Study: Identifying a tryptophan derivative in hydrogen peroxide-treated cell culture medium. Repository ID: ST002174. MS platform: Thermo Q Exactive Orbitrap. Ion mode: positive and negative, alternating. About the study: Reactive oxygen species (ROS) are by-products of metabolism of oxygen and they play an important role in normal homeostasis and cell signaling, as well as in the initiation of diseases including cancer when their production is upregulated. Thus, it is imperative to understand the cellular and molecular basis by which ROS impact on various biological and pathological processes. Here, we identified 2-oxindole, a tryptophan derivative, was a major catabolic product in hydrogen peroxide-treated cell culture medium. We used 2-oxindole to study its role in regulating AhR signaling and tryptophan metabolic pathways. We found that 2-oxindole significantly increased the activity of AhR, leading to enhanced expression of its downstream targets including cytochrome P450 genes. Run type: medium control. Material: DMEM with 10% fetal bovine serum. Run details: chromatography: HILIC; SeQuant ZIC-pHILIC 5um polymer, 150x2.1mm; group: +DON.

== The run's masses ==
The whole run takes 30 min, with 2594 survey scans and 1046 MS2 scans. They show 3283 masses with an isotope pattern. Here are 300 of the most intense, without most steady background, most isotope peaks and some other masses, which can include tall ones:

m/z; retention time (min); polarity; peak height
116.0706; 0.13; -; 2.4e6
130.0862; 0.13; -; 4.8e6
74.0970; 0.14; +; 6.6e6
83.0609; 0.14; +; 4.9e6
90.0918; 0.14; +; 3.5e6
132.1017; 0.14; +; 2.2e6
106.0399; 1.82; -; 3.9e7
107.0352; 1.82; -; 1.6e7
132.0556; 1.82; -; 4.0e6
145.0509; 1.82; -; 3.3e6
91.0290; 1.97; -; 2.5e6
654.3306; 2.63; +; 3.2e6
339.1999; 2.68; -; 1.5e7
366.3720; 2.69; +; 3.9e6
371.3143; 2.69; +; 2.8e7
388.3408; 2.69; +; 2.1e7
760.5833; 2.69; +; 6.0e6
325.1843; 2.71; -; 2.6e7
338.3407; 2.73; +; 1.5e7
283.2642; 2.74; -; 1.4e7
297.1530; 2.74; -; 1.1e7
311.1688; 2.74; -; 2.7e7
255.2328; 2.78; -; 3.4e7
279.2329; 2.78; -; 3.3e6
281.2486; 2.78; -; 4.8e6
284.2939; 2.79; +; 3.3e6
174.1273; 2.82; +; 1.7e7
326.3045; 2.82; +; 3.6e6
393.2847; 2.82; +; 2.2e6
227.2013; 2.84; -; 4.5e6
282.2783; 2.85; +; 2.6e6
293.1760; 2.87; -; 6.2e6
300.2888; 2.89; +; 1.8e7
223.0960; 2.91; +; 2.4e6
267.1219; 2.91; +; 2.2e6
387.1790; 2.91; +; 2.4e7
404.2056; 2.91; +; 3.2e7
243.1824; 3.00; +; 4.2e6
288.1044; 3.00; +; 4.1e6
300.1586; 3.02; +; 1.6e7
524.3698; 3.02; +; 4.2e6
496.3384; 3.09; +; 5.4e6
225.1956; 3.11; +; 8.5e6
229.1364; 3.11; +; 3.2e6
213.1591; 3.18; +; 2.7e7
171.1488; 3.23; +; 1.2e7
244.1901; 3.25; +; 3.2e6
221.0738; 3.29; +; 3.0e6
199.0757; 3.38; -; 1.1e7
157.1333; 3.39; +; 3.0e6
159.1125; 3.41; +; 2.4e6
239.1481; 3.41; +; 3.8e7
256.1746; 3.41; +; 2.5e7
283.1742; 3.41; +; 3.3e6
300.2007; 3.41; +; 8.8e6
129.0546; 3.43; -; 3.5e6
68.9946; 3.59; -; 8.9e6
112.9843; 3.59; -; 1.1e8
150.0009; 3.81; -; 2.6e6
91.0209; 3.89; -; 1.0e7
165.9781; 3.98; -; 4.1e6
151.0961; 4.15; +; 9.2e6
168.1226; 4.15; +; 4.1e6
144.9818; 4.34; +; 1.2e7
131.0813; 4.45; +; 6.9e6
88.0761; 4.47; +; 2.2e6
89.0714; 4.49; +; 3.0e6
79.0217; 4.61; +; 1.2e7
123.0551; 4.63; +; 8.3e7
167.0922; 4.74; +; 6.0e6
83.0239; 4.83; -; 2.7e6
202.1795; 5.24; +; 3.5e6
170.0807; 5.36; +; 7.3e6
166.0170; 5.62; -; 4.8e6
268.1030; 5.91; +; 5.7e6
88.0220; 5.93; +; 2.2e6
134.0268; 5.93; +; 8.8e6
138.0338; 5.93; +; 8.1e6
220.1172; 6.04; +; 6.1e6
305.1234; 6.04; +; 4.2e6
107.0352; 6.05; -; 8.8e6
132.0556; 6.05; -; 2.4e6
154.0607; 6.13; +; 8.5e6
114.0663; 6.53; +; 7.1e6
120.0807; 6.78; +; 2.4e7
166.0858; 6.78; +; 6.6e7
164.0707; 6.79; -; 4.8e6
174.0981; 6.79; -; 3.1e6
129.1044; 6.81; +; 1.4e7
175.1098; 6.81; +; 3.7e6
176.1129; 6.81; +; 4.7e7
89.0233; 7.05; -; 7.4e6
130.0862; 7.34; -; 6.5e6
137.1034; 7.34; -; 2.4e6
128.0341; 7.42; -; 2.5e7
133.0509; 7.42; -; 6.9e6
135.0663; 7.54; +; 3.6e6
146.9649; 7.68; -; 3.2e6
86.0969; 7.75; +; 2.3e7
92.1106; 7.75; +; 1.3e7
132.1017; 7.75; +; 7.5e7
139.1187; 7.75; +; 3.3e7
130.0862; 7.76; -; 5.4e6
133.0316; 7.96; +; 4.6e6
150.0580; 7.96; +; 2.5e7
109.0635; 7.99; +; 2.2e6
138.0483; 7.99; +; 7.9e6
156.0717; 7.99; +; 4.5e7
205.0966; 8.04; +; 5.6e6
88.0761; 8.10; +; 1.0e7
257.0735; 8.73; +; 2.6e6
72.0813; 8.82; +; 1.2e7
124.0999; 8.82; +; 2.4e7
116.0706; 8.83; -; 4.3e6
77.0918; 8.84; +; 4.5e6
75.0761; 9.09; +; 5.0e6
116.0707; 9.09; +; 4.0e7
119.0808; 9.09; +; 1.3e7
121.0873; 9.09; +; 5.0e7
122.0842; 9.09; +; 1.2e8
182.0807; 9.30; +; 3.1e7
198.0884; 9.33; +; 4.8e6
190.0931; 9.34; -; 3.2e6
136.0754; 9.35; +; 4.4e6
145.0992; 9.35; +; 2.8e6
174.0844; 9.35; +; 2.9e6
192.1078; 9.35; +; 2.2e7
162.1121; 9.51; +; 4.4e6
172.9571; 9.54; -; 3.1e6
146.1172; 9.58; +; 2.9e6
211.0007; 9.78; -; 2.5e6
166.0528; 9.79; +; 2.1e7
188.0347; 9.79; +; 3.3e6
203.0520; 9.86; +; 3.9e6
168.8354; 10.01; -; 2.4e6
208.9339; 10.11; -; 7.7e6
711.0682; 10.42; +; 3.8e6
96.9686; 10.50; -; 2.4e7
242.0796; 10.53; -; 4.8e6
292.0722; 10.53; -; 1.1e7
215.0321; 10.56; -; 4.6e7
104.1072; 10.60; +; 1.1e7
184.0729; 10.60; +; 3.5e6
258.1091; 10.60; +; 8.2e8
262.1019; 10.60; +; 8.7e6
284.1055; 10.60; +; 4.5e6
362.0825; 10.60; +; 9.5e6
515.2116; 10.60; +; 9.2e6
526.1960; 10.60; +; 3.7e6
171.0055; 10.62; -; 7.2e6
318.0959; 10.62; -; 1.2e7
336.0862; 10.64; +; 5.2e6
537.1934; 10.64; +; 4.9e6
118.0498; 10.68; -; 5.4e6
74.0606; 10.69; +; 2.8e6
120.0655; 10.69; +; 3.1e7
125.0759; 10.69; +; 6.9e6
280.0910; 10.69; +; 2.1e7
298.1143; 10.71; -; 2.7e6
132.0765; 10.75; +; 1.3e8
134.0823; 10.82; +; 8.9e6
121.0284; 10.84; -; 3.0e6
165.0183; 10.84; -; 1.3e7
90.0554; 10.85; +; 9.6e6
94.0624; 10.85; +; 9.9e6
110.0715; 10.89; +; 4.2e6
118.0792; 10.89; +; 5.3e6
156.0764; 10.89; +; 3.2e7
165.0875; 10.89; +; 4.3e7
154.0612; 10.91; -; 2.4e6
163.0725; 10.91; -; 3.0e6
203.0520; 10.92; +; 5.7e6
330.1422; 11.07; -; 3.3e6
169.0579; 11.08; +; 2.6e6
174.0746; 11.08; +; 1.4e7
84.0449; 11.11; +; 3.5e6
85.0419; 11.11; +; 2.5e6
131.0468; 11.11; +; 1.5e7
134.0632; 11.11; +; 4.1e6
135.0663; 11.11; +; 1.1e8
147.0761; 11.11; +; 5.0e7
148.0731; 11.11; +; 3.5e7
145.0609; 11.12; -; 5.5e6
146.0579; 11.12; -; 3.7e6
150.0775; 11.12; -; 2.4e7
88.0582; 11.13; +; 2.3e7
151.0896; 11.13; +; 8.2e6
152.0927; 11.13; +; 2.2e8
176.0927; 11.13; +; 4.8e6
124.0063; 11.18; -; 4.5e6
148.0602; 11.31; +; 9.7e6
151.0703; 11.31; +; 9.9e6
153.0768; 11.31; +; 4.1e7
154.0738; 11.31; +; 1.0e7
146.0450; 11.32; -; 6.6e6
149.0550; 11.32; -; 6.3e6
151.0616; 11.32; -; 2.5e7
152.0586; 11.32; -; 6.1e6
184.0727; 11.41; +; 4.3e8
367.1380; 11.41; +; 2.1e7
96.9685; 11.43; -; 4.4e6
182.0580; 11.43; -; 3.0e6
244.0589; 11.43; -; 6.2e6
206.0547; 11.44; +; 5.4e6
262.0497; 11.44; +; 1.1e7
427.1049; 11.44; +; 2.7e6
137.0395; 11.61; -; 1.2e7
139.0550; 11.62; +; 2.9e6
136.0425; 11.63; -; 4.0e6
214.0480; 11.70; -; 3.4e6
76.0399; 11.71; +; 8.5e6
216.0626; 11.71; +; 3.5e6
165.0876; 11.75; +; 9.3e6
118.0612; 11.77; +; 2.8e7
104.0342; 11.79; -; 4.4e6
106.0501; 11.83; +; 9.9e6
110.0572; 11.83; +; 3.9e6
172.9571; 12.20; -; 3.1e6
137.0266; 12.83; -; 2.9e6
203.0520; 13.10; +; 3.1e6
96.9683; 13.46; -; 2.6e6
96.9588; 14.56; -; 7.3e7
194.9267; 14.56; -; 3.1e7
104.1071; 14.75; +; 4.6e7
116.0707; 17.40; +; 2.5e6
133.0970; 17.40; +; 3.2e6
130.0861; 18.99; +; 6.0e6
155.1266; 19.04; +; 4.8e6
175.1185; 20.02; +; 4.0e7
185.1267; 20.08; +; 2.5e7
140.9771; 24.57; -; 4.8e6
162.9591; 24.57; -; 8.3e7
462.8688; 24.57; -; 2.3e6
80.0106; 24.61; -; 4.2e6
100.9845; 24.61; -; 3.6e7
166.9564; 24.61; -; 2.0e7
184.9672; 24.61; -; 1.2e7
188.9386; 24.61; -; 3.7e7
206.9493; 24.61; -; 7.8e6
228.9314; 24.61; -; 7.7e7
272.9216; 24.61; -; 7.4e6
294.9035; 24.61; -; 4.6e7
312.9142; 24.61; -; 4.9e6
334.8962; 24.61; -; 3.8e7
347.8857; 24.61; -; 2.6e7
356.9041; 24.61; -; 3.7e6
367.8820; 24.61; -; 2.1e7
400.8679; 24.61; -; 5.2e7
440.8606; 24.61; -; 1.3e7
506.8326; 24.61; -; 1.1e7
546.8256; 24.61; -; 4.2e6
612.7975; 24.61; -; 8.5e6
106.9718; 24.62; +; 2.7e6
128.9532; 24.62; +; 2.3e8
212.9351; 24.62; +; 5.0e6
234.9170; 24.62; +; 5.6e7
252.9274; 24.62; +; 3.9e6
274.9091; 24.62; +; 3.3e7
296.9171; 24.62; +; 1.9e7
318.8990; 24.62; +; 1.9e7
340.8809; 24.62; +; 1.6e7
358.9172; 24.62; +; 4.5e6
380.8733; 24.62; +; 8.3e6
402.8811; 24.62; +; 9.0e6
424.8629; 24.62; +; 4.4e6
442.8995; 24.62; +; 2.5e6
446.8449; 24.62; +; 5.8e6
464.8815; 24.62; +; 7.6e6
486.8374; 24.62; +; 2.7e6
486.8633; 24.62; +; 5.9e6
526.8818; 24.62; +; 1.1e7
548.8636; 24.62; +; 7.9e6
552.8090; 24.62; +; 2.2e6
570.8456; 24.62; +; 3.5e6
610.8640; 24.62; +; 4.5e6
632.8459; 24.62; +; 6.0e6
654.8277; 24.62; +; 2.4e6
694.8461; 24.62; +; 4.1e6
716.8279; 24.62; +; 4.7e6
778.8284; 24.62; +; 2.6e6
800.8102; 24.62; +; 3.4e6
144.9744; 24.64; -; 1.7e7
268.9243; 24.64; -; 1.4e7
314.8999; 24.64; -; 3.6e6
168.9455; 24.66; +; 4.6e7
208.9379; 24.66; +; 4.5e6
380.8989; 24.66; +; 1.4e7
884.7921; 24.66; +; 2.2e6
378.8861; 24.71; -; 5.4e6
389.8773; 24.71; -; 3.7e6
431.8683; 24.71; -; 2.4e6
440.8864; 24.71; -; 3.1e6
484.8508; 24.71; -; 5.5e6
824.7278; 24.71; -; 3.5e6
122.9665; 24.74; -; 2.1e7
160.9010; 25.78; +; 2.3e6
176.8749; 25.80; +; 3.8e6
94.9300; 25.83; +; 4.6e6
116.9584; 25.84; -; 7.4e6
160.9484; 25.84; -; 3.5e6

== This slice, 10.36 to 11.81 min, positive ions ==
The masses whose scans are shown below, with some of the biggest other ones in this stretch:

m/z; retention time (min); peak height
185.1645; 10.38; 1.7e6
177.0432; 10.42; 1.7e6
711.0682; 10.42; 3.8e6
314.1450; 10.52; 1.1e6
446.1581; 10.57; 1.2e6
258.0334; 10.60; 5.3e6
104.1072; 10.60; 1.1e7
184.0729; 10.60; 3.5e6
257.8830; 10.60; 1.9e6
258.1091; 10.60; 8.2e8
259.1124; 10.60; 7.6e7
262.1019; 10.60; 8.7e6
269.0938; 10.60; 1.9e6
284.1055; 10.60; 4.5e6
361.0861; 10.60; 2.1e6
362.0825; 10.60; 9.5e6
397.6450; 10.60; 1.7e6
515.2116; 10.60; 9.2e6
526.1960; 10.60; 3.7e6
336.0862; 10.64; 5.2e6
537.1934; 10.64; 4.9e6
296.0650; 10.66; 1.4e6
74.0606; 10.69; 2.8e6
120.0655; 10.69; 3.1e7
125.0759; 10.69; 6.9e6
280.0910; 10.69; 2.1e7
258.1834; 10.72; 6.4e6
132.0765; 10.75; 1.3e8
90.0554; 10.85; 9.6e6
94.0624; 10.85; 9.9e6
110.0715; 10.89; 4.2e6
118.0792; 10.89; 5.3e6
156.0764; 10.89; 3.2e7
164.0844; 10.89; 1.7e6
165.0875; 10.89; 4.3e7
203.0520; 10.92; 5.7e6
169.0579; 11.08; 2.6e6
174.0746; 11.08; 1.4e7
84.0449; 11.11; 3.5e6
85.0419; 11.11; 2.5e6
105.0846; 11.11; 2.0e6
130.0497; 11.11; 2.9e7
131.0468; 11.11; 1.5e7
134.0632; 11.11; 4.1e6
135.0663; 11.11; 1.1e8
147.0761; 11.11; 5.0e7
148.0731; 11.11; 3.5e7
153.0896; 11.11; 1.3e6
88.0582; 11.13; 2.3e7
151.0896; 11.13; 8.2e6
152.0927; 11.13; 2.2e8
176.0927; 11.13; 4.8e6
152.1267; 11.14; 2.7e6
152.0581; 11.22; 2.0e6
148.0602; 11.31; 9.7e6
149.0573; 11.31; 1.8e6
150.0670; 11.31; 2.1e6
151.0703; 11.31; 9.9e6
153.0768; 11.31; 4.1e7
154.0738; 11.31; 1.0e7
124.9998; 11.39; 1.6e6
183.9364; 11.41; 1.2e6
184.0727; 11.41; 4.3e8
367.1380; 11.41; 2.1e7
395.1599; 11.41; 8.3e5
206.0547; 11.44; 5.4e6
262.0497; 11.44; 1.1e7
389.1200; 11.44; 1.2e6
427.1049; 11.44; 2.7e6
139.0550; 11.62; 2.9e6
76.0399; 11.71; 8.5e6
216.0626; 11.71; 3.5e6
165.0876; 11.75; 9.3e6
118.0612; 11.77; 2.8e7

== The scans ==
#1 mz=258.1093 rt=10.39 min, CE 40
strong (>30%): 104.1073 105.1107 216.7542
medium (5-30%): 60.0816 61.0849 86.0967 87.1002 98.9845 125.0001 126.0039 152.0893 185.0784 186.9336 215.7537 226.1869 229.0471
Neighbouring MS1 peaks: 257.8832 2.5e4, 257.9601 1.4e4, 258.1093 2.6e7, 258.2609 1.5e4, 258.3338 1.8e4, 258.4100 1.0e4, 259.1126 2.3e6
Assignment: Composition C8H21NO6P+; not identified further. Some main peaks are unassigned, so the spectrum may be mixed.

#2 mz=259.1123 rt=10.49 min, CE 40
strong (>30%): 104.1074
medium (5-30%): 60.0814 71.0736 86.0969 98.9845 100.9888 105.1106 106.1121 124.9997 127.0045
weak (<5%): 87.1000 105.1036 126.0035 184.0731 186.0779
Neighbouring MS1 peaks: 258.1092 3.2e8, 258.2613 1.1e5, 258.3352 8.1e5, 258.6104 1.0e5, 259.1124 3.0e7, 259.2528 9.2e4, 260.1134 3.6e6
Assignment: Composition C8H21NO6P+; not identified further. The selected precursor is its M+1 isotope peak.

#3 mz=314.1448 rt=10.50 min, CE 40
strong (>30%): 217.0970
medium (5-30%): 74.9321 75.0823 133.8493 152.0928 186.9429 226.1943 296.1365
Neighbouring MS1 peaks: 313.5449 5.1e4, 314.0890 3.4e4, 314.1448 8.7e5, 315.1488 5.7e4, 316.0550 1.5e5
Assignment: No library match. No confident formula. Precursor loses H2O to 296.1365, C6H10O5 to 152.0928.

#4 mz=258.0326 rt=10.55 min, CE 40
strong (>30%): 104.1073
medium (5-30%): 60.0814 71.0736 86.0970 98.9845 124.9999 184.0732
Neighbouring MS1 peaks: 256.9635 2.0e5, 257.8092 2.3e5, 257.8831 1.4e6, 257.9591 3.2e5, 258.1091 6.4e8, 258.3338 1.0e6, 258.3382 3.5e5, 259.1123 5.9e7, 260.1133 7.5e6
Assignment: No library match. No confident formula. The spectrum may be mixed.

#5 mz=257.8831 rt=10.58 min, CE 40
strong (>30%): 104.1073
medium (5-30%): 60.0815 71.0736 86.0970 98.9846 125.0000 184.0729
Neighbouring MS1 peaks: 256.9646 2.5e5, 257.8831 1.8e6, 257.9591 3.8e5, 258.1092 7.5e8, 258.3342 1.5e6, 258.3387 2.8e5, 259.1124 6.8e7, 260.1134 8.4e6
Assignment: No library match. No confident formula. The spectrum may be mixed.

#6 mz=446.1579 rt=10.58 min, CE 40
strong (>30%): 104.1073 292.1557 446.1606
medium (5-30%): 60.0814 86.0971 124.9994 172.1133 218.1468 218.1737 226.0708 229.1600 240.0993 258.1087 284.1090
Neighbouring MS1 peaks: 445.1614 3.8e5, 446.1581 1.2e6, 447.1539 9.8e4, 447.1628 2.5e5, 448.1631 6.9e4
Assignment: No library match. No confident formula.

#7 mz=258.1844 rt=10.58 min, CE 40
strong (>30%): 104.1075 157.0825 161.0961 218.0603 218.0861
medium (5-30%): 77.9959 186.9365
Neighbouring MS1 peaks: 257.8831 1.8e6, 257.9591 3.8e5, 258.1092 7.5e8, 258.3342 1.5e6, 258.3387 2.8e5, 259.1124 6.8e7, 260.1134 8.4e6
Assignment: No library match. No confident formula. The spectrum may be mixed.

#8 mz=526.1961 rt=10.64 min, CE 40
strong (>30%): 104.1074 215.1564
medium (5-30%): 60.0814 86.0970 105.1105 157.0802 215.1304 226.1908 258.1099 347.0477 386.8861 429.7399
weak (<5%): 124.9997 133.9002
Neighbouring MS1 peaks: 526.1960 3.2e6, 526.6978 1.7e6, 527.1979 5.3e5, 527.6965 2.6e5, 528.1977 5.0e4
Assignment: Reads as multiply charged ion. Another ion of the same compound would help confirm this.

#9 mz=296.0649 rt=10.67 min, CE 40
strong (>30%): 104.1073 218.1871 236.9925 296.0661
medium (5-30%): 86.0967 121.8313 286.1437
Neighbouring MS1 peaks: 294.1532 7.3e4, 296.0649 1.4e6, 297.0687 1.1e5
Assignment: This mass peaks at the same time as that of scan 1, and the two masses fit one molecule, C8H20NO6P, as [M+H]+ there and [M+K]+ here. So this ion is probably C8H20KNO6P+.
Peaks:
296.0661 = precursor
236.9925 = C5H11KO6P+ (loss of C3H9N)
104.1073 = C5H14NO+
86.0967 = C5H12N+

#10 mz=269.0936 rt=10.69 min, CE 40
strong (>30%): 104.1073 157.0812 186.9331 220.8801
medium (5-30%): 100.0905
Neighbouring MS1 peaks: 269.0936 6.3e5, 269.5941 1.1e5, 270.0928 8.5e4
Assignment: Reads as multiply charged ion. Another ion of the same compound would help confirm this.

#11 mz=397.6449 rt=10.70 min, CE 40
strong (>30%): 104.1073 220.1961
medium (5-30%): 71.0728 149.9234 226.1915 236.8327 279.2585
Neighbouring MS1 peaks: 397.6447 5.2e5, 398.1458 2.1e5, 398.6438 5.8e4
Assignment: Reads as multiply charged ion. Another ion of the same compound would help confirm this.

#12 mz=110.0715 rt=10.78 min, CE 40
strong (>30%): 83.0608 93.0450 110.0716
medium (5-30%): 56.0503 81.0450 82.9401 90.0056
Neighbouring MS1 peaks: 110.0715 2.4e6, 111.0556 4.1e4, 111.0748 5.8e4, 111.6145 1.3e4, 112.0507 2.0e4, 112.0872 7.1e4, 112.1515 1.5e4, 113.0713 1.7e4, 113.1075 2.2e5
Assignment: Composition C5H8N3+; not identified further. May be an in-source fragment.
Peaks:
110.0716 = precursor
93.0450 = C5H5N2+ (loss of NH3)
83.0608 = C4H7N2+ (loss of HCN)
81.0450 = C4H5N2+ (loss of CH3N)
56.0503 = C3H6N+ (loss of C2H2N2)

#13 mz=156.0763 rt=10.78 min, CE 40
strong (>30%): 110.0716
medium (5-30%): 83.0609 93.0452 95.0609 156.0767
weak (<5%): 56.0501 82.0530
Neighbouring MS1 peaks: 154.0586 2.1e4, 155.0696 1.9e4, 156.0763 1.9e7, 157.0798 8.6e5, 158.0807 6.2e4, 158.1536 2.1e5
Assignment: Putatively histidine (C6H9N3O2, [M+H]+): c1nc[nH]c1CC(N)C(=O)O.
Peaks:
156.0767 = precursor
110.0716 = C5H8N3+ histidine immonium
95.0609 = C5H7N2+ (loss of CH3NO2)
93.0452 = C5H5N2+ (loss of CH5NO2)
83.0609 = C4H7N2+ from *Cc1cnc[nH]1
56.0501 = C3H6N+

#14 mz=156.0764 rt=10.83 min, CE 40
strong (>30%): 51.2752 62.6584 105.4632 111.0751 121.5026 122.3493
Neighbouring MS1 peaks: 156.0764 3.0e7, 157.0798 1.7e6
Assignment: Composition C6H10N3O2+; not identified further. A better scan would help confirm this. Some main peaks are unassigned, so the spectrum may be mixed.

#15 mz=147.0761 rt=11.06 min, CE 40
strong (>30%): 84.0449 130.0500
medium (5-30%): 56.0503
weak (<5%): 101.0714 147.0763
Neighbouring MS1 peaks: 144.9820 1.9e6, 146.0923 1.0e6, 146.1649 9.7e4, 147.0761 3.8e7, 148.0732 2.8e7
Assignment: Neutral formula C5H10N2O3 ([M+H]+); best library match Glutamine, SMILES C(CC(=N)O)C(N)C(=O)O.
Peaks:
147.0763 = precursor
130.0500 = C5H8NO3+ (loss of NH3)
101.0714 = C4H9N2O+ (loss of CH2O2)
84.0449 = C4H6NO+ (loss of CH5NO2)
56.0503 = C3H6N+ (loss of C2H5NO3)

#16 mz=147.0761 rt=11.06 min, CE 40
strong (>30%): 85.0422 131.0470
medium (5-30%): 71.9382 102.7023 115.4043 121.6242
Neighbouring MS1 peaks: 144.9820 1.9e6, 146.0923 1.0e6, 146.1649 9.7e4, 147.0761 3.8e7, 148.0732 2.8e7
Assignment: Ion C5H11N2O3+, likely [M+H]+ of C5H10N2O3; structure open. Some main peaks are unassigned, so the spectrum may be mixed.

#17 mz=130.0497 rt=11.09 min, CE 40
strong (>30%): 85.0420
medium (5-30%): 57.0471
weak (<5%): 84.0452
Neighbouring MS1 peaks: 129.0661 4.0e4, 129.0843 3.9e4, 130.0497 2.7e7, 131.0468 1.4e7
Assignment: Elutes with scan 15, and together they fit one molecule, C5H10N2O3, as [M+H]+ there and [M+H-NH3]+ here. So this ion is probably C5H8NO3+.

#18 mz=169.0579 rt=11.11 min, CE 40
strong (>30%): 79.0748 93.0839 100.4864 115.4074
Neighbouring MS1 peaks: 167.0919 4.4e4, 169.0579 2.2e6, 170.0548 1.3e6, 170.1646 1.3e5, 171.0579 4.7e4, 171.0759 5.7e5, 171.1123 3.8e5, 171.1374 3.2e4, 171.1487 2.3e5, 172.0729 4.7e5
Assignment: Comes out with scan 15, and together they fit one molecule, C5H10N2O3, as [M+H]+ there and [M+Na]+ here. That would make the ion C5H10N2NaO3+.

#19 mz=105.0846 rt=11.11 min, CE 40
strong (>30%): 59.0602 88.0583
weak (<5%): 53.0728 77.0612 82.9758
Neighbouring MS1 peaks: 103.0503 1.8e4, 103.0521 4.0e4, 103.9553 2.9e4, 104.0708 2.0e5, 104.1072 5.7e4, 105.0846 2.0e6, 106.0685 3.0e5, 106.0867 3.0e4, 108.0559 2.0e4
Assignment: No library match. No confident formula. Precursor loses NH3 to 88.0583.

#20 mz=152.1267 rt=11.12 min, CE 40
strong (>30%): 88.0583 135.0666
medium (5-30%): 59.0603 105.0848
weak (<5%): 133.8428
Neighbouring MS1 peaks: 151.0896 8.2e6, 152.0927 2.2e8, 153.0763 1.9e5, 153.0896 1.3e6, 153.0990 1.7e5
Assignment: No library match. No confident formula. The spectrum may be mixed.

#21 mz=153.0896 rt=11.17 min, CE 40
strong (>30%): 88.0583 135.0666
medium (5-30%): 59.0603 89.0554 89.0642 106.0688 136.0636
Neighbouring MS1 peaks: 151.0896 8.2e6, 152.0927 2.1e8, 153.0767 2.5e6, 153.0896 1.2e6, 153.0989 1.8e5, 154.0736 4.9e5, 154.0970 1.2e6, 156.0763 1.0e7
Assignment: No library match. No confident formula. The spectrum may be mixed.

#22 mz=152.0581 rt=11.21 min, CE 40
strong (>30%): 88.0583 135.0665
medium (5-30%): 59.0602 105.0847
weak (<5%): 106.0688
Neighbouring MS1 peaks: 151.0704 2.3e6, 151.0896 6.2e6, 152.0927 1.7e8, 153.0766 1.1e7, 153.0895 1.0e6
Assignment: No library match. No confident formula. The spectrum may be mixed.

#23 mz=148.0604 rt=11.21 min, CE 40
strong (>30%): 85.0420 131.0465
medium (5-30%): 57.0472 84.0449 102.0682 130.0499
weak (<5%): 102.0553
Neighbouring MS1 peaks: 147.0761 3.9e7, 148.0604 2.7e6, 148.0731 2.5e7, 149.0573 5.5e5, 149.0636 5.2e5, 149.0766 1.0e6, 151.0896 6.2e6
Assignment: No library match. No confident formula. The spectrum may be mixed.

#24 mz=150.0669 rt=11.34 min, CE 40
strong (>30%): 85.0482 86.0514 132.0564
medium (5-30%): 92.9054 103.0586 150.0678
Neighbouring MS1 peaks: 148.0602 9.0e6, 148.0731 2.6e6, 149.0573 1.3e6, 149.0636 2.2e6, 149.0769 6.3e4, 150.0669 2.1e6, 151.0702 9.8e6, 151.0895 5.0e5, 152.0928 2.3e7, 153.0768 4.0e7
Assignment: Tentative composition C5H10NO4+. The selected precursor is its M+2 isotope peak.

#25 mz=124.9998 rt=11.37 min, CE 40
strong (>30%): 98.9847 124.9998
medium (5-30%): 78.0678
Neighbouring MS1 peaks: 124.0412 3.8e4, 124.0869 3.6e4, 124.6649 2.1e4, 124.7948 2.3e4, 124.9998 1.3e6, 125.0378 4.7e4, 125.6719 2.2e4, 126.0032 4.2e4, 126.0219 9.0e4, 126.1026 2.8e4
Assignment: Composition C2H6O4P+; not identified further. May be an in-source fragment.
Peaks:
124.9998 = precursor
98.9847 = H4O4P+ (loss of C2H2)

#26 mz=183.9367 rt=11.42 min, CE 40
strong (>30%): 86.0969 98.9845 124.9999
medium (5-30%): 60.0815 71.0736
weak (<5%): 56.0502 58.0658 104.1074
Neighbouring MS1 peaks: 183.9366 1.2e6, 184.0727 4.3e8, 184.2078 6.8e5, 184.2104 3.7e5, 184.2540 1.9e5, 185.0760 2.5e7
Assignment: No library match. No confident formula. The spectrum may be mixed.

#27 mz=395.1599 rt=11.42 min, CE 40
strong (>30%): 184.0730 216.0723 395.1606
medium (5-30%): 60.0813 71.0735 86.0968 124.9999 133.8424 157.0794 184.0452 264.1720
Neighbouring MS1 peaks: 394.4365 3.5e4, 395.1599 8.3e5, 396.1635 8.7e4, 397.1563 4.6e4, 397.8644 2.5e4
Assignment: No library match. Formula candidates: C12H32N2O8PS+ 0.37.

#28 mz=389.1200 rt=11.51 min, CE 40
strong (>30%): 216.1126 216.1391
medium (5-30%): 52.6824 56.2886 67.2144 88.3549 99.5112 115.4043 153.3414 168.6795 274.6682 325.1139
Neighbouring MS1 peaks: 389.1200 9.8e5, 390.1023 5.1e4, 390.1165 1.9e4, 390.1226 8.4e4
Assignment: Tentative composition C10H28N2NaO8P2+. Another ion of the same compound would help confirm this.

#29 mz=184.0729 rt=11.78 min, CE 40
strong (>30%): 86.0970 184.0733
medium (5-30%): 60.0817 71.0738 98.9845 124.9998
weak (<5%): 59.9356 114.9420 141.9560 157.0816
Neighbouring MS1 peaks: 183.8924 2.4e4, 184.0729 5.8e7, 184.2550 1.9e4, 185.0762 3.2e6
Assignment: Composition C5H15NO4P+; not identified further.
Peaks:
184.0733 = precursor
124.9998 = C2H6O4P+ (loss of C3H9N)
98.9845 = H4O4P+ (loss of C5H11N)
86.0970 = C5H12N+ (loss of H3PO4)
60.0817 = C3H10N+

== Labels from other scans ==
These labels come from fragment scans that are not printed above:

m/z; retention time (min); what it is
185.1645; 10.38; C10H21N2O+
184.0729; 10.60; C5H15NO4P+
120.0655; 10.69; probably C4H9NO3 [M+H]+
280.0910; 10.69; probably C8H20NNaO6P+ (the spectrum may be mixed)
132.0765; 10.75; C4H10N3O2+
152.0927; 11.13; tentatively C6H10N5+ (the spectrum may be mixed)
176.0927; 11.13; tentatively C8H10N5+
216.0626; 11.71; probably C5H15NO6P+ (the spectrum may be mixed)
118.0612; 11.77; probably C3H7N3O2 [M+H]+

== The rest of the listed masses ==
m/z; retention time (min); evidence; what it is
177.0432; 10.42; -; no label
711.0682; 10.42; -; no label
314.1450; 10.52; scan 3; no label
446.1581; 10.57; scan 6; no label
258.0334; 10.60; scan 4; no label
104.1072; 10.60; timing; probably an in-source fragment of the molecule that gives 258.1091 (C8H20NO6P)
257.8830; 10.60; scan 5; no label
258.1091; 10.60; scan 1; probably C8H21NO6P+ (the spectrum may be mixed), which with 296.0650, 515.2116, 537.1934 and 104.1072 fits [M+H]+ of C8H20NO6P
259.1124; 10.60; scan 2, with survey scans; probably an isotope peak of 258.1091
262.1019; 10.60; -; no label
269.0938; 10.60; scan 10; probably a multiply charged ion
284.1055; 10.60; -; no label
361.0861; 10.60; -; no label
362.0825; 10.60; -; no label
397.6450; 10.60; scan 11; probably a multiply charged ion
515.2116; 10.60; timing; probably [2M+H]+ of the molecule that gives 258.1091 (C8H20NO6P)
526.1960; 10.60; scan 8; probably a multiply charged ion
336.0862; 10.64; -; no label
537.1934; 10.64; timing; probably [2M+Na]+ of the molecule that gives 258.1091 (C8H20NO6P)
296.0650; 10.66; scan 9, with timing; probably [M+K]+ of the molecule that gives 258.1091 (C8H20NO6P)
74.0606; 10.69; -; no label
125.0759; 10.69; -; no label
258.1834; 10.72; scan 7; no label
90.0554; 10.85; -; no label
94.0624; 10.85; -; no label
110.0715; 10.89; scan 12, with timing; C5H8N3+, probably an in-source fragment of the molecule that gives 156.0764 (putatively histidine)
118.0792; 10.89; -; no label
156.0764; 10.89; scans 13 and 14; putatively histidine, C6H9N3O2 [M+H]+
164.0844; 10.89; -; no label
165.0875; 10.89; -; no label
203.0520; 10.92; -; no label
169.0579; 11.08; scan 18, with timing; probably [M+Na]+ of the molecule that gives 147.0761 (putatively Glutamine)
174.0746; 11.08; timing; probably [M+Na]+ of the molecule that gives 152.0927 (tentatively C6H9N5)
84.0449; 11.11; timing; probably an in-source fragment of the molecule that gives 147.0761 (putatively Glutamine)
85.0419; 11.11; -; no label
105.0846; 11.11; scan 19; no label
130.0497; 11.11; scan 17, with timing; probably [M+H-NH3]+ of the molecule that gives 147.0761 (putatively Glutamine)
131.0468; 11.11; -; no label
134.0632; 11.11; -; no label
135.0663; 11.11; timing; probably [M+H-NH3]+ of the molecule that gives 152.0927 (tentatively C6H9N5)
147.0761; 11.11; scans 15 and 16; putatively Glutamine, C5H10N2O3 [M+H]+
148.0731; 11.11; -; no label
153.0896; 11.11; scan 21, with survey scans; probably an isotope peak of 152.0927
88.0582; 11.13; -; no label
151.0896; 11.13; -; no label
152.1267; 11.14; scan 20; no label
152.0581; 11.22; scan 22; no label
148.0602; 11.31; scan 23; no label
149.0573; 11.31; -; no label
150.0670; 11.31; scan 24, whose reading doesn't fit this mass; no label
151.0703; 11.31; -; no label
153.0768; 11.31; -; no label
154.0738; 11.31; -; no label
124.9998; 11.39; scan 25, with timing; C2H6O4P+, probably an in-source fragment of the molecule that gives 184.0727 (C5H14NO4P)
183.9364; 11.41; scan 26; no label
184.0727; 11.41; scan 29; C5H15NO4P+, which with 206.0547, 367.1380 and 124.9998 fits [M+H]+ of C5H14NO4P
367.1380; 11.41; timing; probably [2M+H]+ of the molecule that gives 184.0727 (C5H14NO4P)
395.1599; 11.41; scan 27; no label
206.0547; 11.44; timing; probably [M+Na]+ of the molecule that gives 184.0727 (C5H14NO4P)
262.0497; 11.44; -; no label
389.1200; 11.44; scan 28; tentatively C10H28N2NaO8P2+
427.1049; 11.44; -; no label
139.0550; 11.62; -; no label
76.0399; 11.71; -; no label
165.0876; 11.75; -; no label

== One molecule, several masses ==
- At 10.60 min, 5 masses probably come from one molecule, C8H20NO6P: 258.1091 [M+H]+, 296.0650 [M+K]+, 515.2116 [2M+H]+, 537.1934 [2M+Na]+ and 104.1072 fragment.
- At 10.89 min, 2 masses probably come from one molecule, putatively histidine (C6H9N3O2): 156.0764 [M+H]+ and 110.0715 fragment.
- At 11.11 min, 4 masses probably come from one molecule, putatively Glutamine (C5H10N2O3): 147.0761 [M+H]+, 169.0579 [M+Na]+, 130.0497 [M+H-NH3]+ and 84.0449 fragment.
- At 11.13 min, 3 masses probably come from one molecule, C6H9N5: 152.0927 [M+H]+, 174.0746 [M+Na]+ and 135.0663 [M+H-NH3]+.
- At 11.41 min, 4 masses probably come from one molecule, C5H14NO4P: 184.0727 [M+H]+, 206.0547 [M+Na]+, 367.1380 [2M+H]+ and 124.9998 fragment.